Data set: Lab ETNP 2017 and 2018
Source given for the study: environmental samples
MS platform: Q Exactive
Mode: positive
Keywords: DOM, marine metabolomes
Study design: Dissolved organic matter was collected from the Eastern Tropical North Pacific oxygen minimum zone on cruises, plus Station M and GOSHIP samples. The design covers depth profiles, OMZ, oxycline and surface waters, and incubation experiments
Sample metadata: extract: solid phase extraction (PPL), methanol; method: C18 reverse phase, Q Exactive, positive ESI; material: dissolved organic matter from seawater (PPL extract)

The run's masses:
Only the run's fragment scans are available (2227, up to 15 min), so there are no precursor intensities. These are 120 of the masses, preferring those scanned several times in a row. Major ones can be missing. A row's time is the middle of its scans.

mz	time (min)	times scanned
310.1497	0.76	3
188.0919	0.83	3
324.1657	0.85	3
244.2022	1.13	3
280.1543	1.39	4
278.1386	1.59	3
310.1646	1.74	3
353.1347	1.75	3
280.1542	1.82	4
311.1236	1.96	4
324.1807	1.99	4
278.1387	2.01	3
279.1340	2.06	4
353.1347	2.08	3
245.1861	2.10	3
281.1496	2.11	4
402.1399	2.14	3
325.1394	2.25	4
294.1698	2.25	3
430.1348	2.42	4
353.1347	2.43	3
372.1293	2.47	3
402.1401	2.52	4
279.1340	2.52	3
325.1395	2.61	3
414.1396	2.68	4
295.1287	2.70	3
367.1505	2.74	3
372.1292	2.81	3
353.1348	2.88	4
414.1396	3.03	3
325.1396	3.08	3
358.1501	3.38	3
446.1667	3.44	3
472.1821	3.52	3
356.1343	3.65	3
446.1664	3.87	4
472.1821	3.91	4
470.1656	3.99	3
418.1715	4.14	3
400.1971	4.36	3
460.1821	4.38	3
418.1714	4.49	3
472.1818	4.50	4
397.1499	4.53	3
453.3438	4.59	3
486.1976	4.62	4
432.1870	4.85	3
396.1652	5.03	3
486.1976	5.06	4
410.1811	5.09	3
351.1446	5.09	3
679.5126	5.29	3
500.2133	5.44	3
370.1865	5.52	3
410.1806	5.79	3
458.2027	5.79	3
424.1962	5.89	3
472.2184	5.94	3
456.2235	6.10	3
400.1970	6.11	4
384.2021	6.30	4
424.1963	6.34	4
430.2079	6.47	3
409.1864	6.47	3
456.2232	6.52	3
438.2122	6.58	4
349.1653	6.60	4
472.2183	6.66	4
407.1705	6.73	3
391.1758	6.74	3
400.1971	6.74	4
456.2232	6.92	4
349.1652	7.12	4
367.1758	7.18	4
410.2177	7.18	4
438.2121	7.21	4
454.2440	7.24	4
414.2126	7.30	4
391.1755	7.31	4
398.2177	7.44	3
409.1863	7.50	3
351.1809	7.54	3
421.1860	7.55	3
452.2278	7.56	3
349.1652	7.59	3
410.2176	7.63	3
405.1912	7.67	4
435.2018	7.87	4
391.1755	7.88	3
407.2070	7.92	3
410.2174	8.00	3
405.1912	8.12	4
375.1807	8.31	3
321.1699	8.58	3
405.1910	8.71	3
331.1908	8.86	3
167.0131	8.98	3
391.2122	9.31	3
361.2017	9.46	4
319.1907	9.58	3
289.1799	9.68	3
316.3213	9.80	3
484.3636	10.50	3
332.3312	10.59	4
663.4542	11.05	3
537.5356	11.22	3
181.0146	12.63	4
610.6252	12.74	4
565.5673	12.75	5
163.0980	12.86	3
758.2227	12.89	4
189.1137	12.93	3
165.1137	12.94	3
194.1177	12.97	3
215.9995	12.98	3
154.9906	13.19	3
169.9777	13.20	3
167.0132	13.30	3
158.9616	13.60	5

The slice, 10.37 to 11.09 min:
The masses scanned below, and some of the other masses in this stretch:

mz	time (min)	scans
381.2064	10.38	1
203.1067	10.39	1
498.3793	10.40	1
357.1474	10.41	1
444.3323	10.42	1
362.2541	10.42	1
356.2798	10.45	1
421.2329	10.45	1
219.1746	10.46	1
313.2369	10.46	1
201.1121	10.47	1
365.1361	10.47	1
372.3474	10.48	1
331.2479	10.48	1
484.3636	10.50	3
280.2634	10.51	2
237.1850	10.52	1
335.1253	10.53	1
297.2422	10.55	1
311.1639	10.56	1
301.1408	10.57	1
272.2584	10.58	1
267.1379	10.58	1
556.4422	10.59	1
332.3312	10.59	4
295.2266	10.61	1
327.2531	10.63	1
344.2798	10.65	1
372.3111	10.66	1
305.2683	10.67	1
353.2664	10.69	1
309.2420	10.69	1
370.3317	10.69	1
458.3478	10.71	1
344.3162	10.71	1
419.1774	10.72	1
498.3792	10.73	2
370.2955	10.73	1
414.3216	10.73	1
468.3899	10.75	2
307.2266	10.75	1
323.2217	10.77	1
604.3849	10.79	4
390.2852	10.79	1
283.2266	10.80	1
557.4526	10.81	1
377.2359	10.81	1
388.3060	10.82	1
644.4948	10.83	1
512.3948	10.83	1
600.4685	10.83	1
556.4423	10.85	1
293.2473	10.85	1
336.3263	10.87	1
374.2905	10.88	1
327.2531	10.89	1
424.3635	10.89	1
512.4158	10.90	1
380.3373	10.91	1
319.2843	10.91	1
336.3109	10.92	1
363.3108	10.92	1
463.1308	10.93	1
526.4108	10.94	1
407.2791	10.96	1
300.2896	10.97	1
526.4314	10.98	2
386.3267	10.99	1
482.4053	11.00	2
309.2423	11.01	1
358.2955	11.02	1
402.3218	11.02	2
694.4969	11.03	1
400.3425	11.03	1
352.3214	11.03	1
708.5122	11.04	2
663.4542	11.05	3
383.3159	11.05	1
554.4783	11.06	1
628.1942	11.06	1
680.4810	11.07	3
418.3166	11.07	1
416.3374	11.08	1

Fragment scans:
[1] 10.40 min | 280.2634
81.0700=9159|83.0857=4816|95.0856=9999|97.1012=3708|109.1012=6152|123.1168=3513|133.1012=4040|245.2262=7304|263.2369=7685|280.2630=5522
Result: Losses from the precursor: NH3 to 263.2369, H2O + NH3 to 245.2262. Probably FA 18:2 amide, C18H33NO, as [M+H]+.

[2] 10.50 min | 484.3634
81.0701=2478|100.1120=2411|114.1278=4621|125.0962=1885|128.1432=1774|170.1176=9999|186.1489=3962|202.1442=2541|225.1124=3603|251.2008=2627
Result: Likely formula C27H49NO6 ([M+H]+, ion C27H50NO6+).

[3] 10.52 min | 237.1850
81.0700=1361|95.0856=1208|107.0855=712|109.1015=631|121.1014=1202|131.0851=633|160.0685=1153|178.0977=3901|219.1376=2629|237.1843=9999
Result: The ion is C15H25O2+.

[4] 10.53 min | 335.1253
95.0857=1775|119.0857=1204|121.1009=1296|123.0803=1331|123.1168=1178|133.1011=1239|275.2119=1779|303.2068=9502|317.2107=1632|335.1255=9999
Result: The ion is C19H20NaO4+. This ion alone may not settle the call.

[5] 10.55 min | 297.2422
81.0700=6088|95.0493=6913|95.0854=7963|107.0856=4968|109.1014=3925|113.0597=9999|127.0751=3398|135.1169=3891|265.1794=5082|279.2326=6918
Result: The ion is C18H33O3+.

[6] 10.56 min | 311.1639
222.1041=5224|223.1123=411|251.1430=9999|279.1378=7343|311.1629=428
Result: The ion is C20H23O3+.

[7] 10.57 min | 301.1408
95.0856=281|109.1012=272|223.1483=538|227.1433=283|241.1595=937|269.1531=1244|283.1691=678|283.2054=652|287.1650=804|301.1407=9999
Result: Best ion formula, uncertain: C16H22NaO4+. This scan alone may not settle the call.

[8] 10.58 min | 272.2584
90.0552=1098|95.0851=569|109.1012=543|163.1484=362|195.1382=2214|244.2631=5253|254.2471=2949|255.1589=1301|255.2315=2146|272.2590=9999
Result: Losses from the precursor: NH3 to 255.2315, H2O to 254.2471, CO to 244.2631. Tentatively the lipid NAE 14:0 (C16H33NO2, [M+H]+).

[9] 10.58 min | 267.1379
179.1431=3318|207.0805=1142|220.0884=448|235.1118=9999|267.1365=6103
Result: The ion is C18H19O2+.

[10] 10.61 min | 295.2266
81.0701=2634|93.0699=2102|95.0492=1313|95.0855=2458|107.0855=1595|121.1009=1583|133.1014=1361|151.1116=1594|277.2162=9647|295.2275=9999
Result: The ion is C18H31O3+.

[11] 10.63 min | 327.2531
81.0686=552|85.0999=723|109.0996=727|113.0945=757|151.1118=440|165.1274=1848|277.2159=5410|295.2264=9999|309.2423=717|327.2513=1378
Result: Likely formula C19H34O4 ([M+H]+, ion C19H35O4+). Class: Fatty Acyls.
Ranked candidates for C19H34O4 [M+H]+: methyl 9,12-dioxooctadecanoate, CCCCCCC(=O)CCC(=O)CCCCCCCC(=O)OC (22%); methyl 8,11-dioxooctadecanoate, CCCCCCCC(=O)CCC(=O)CCCCCCC(=O)OC (3%); other (75%)

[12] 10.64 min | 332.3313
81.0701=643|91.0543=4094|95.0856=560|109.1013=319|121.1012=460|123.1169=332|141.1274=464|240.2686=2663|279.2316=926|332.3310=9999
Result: [M]+ of C23H42N; probably Benzyl-dimethyl-tetradecylammonium, CCCCCCCCCCCCCC[N+](C)(C)Cc1ccccc1 or a near isomer. Class: Benzene and substituted derivatives.

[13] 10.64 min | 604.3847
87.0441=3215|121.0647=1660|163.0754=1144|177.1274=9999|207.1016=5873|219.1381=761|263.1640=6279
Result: Likely Cc1cc(CCC(=O)OCCOCCOCCOC(=O)CCc2cc(C)c(O)c(C(C)(C)C)c2)cc(C(C)(C)C)c1O (C34H50O8, [M+NH4]+). Class: Benzene and substituted derivatives.
Ranked candidates for C34H50O8 [M+NH4]+: Cc1cc(CCC(=O)OCCOCCOCCOC(=O)CCc2cc(C)c(O)c(C(C)(C)C)c2)cc(C(C)(C)C)c1O (85%); other (15%)

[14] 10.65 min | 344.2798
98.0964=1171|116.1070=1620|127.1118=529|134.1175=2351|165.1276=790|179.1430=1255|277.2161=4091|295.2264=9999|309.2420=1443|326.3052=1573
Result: Appears at about the same time as scan 11, and the two masses fit one molecule, C19H34O4, as [M+H]+ there and [M+NH4]+ here. The ion is then C19H38NO4+.

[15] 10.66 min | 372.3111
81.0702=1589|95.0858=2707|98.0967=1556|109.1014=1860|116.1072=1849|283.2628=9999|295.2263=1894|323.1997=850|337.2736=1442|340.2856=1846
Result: The ion is C21H42NO4+.

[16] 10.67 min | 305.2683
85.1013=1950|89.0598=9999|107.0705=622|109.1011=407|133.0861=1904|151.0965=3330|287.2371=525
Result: Tentatively 2-[2-(2-undecoxyethoxy)ethoxy]ethanol, CCCCCCCCCCCOCCOCCOCCO or a related isomer (C17H36O4, [M+H]+). Class: Organooxygen compounds.

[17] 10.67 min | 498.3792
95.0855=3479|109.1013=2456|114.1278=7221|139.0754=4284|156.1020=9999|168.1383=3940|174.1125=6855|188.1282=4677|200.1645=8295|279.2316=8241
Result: Best ion formula, uncertain: C28H52NO6+.

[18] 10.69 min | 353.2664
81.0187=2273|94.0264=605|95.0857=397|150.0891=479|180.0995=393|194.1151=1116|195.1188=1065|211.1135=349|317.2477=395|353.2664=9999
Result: Best ion formula, uncertain: C19H38NaO4+.

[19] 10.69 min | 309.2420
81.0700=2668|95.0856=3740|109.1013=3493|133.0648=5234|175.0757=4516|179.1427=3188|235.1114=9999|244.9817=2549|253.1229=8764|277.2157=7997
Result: Comes out with scan 11, and the two masses fit one molecule, C19H34O4, as [M+H]+ there and [M+H-H2O]+ here. So this ion is probably C19H33O3+.

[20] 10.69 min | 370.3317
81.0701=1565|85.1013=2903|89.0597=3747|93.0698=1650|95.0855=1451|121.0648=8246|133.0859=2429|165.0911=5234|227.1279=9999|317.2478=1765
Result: Best ion formula, uncertain: C22H44NO3+.

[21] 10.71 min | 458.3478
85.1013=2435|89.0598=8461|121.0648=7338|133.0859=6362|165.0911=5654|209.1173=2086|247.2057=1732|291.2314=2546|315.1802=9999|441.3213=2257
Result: Losses from the precursor: NH3 to 441.3213. Likely formula C25H44O6 ([M+NH4]+, ion C25H48NO6+). Class: Benzene and substituted derivatives.
Ranked candidates for C25H44O6 [M+NH4]+: CCCCCCC(C)(C)c1ccc(OCCOCCOCCOCCOCCO)cc1 (28%); CCCCCCCCCc1ccc(OCCOCCOCCOCCOCCO)cc1 (14%); other (58%)

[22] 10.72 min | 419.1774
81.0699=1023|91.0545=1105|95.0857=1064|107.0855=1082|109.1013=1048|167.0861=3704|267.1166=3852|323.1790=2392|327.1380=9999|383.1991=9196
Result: By mass alone: 167.0861 C13H11+, 109.1013 C8H13+, 107.0855 C8H11+, 95.0857 C7H11+, 91.0545 C7H7+. Candidate ion formulas, none certain: C27H28ClO2+ 0.15. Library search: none.

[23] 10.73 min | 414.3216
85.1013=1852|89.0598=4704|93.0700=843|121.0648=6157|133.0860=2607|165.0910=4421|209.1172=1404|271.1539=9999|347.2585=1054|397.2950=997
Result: Likely formula C23H40O5 ([M+NH4]+, ion C23H44NO5+).

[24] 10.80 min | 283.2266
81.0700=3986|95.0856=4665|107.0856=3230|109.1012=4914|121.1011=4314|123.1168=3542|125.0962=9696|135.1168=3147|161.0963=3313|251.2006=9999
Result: Losses from the precursor: CH4O to 251.2006. Tentatively the lipid FA 16:2;O methyl ester (C17H30O3, [M+H]+).

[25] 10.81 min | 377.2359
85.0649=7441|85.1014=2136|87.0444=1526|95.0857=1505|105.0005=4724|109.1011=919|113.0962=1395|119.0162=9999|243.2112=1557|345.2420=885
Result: Likely formula C19H36O5S ([M+H]+, ion C19H37O5S+). Class: Carboxylic acids and derivatives. This scan alone may not settle the call.

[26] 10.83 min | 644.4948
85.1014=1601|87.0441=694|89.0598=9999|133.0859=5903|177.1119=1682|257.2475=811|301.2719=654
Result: Tentatively CCCCCCCCCCCCOCCOCCOCCOCCOCCOCCOCCOCCOCCOCCO or a related isomer (C32H66O11, [M+NH4]+). Class: Organooxygen compounds.

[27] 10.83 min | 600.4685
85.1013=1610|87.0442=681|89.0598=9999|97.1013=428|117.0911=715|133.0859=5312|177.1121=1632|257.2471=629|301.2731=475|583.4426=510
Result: Tentatively CCCCCCCCCCOCC(C)OCC(C)OCCOCCOCCOCCOCCOCCOCCO or a related isomer (C30H62O10, [M+NH4]+). Class: Organooxygen compounds.

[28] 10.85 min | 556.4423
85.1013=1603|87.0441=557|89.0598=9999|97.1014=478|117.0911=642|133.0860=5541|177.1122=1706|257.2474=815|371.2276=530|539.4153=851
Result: Tentatively Octaethylene glycol monododecyl ether, CCCCCCCCCCCCOCCOCCOCCOCCOCCOCCOCCOCCO or a related isomer (C28H58O9, [M+NH4]+). Class: Organooxygen compounds.

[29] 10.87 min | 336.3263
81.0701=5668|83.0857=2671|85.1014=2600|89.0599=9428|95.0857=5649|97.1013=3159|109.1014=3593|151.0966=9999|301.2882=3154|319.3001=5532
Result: Losses from the precursor: NH3 to 319.3001, H2O + NH3 to 301.2882. Best ion formula, uncertain: C22H42NO+.

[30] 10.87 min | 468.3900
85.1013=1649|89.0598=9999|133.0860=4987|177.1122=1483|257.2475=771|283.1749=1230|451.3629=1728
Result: Losses from the precursor: NH3 to 451.3629. Likely formula C24H50O7 ([M+NH4]+, ion C24H54NO7+). Class: Organooxygen compounds.
Ranked candidates for C24H50O7 [M+NH4]+: Hexaethylene glycol monododecyl ether, CCCCCCCCCCCCOCCOCCOCCOCCOCCOCCO (38%); CCCCCCCCCCC(C)OCCOCCOCCOCCOCCOCCO (in silico) (5%); other (57%)

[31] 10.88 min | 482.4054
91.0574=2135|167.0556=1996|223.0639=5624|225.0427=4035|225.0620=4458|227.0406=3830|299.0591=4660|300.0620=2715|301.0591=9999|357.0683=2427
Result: Likely formula C25H52O7 ([M+NH4]+, ion C25H56NO7+). Some main peaks are unassigned, so the spectrum may be mixed.

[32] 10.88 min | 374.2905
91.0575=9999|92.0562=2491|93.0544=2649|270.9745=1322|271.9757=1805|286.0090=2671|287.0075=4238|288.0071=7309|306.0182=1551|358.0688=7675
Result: The ion is C20H40NO5+. This scan alone may not settle the call. Some main peaks are unassigned, so the spectrum may be mixed.

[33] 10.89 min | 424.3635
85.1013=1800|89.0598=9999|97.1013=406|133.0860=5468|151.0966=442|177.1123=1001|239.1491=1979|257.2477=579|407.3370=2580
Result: Losses from the precursor: NH3 to 407.3370. [M+NH4]+ of C22H46O6; probably Laureth-5, CCCCCCCCCCCCOCCOCCOCCOCCOCCO or a near isomer. Class: Organooxygen compounds.

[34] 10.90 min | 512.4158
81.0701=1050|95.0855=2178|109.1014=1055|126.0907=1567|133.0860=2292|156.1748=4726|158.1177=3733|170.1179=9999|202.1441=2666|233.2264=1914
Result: The ion is C26H58NO8+. This scan alone may not settle the call.

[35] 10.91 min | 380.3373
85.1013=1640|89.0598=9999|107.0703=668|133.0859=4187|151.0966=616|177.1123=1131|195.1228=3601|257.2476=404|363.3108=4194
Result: Losses from the precursor: NH3 to 363.3108. [M+NH4]+ of C20H42O5; probably 3,6,9,12-Tetraoxatetracosan-1-ol, CCCCCCCCCCCCOCCOCCOCCOCCO or a near isomer.

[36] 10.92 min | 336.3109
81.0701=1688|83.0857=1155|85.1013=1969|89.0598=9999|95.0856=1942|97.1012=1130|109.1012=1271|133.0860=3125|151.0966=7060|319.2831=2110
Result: [M+NH4]+ of C18H38O4; probably Triethylene Glycol Monododecyl Ether, CCCCCCCCCCCCOCCOCCOCCO or a near isomer. Class: Organooxygen compounds.

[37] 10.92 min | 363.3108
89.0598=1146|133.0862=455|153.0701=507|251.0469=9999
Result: Appears at about the same time as scan 35, and together they fit one molecule, C20H42O5, as [M+NH4]+ there and [M+H]+ here. So this ion is probably C20H43O5+.

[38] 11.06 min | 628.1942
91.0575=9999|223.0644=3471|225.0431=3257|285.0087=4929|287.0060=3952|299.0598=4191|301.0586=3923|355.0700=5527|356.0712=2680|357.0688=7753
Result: No formula scored well. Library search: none.

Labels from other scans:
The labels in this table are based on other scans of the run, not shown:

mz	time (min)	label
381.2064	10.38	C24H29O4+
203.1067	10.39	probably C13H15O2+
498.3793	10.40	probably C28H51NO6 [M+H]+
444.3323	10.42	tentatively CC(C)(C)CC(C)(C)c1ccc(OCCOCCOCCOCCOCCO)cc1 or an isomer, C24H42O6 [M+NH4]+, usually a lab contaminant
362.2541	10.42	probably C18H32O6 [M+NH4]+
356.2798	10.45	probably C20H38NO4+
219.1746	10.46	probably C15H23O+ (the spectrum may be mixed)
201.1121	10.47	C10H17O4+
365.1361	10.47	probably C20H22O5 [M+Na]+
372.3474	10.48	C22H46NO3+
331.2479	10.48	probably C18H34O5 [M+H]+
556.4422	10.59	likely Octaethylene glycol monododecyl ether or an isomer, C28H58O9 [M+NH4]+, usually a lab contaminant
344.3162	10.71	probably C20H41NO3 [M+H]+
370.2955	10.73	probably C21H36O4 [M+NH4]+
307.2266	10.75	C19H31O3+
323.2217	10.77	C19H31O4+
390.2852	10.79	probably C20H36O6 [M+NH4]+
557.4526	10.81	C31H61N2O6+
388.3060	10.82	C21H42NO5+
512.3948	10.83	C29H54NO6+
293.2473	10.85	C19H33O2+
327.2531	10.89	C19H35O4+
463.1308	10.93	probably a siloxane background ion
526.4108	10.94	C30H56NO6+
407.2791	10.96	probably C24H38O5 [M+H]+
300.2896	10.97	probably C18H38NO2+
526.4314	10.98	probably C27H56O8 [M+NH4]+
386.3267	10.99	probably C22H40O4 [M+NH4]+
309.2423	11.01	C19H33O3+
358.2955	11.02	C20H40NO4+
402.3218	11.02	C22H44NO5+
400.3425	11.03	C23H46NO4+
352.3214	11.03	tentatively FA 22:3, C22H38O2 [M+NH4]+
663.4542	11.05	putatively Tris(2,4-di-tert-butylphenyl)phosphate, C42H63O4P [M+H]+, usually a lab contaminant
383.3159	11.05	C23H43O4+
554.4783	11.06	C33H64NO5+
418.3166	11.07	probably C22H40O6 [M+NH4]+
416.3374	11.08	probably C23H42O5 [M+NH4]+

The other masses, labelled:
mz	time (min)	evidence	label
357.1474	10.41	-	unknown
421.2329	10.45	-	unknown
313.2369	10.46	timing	probably [M+H-H2O]+ of the molecule that gives 331.2479 (C18H34O5)
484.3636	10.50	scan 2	probably C27H49NO6 [M+H]+
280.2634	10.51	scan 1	likely FA 18:2 amide, C18H33NO [M+H]+
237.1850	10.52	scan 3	probably C15H25O2+
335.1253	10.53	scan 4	probably C19H20NaO4+
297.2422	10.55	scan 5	C18H33O3+
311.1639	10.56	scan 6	C20H23O3+
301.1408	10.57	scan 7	tentatively C16H22NaO4+
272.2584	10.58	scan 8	tentatively NAE 14:0, C16H33NO2 [M+H]+
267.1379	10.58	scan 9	C18H19O2+
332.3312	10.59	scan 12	likely Benzyl-dimethyl-tetradecylammonium or an isomer, C23H42N [M]+, usually a lab contaminant
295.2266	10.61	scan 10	C18H31O3+
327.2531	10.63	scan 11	probably C19H34O4 [M+H]+
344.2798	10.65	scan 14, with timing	probably [M+NH4]+ of the molecule that gives 327.2531 (C19H34O4)
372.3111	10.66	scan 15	C21H42NO4+
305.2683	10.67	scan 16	tentatively 2-[2-(2-undecoxyethoxy)ethoxy]ethanol or an isomer, C17H36O4 [M+H]+, usually a lab contaminant
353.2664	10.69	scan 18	tentatively C19H38NaO4+
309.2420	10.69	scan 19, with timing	probably [M+H-H2O]+ of the molecule that gives 327.2531 (C19H34O4)
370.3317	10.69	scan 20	tentatively C22H44NO3+
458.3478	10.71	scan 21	probably C25H44O6 [M+NH4]+
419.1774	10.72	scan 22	unknown
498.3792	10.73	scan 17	tentatively C28H52NO6+
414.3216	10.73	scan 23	probably C23H40O5 [M+NH4]+
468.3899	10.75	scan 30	probably C24H50O7 [M+NH4]+, in a PEG-type series, so probably a contaminant
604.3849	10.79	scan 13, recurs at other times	likely Cc1cc(CCC(=O)OCCOCCOCCOC(=O)CCc2cc(C)c(O)c(C(C)(C)C)c2)cc(C(C)(C)C)c1O, C34H50O8 [M+NH4]+, usually a lab contaminant (perhaps background, or a peak's tail)
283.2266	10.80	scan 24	tentatively FA 16:2;O methyl ester, C17H30O3 [M+H]+
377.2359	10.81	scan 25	probably C19H36O5S [M+H]+
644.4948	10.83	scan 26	tentatively CCCCCCCCCCCCOCCOCCOCCOCCOCCOCCOCCOCCOCCOCCO or an isomer, C32H66O11 [M+NH4]+, usually a lab contaminant
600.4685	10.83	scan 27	tentatively CCCCCCCCCCOCC(C)OCC(C)OCCOCCOCCOCCOCCOCCOCCO or an isomer, C30H62O10 [M+NH4]+, usually a lab contaminant
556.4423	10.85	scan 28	tentatively Octaethylene glycol monododecyl ether or an isomer, C28H58O9 [M+NH4]+, usually a lab contaminant
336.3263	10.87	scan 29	tentatively C22H42NO+
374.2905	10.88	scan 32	probably C20H40NO5+ (the spectrum may be mixed)
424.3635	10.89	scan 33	likely Laureth-5 or an isomer, C22H46O6 [M+NH4]+, usually a lab contaminant
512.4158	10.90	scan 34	probably C26H58NO8+, in a PEG-type series, so probably a contaminant
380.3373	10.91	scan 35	likely 3,6,9,12-Tetraoxatetracosan-1-ol or an isomer, C20H42O5 [M+NH4]+, usually a lab contaminant
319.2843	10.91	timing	probably [M+H]+ of the molecule that gives 336.3109 (likely Triethylene Glycol Monododecyl Ether or an isomer), usually a lab contaminant
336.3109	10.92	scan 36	likely Triethylene Glycol Monododecyl Ether or an isomer, C18H38O4 [M+NH4]+, usually a lab contaminant
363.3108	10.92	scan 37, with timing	probably [M+H]+ of the molecule that gives 380.3373 (likely 3,6,9,12-Tetraoxatetracosan-1-ol or an isomer), usually a lab contaminant
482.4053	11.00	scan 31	probably C25H52O7 [M+NH4]+ (the spectrum may be mixed)
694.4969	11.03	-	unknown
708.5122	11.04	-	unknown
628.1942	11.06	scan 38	unknown
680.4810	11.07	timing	probably [M+NH4]+ of the molecule that gives 663.4542 (putatively Tris(2,4-di-tert-butylphenyl)phosphate), usually a lab contaminant

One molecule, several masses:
- At 10.48 min, 2 masses probably come from one molecule, C18H34O5: 331.2479 [M+H]+ and 313.2369 [M+H-H2O]+.
- At 10.63 min, 3 masses probably come from one molecule, C19H34O4: 327.2531 [M+H]+, 344.2798 [M+NH4]+ and 309.2420 [M+H-H2O]+.
- At 10.91 min, 2 masses probably come from one molecule, likely 3,6,9,12-Tetraoxatetracosan-1-ol or an isomer (C20H42O5), usually a lab contaminant: 380.3373 [M+NH4]+ and 363.3108 [M+H]+.
- At 10.92 min, 2 masses probably come from one molecule, likely Triethylene Glycol Monododecyl Ether or an isomer (C18H38O4), usually a lab contaminant: 336.3109 [M+NH4]+ and 319.2843 [M+H]+.
- At 11.05 min, 2 masses probably come from one molecule, putatively Tris(2,4-di-tert-butylphenyl)phosphate (C42H63O4P), usually a lab contaminant: 663.4542 [M+H]+ and 680.4810 [M+NH4]+.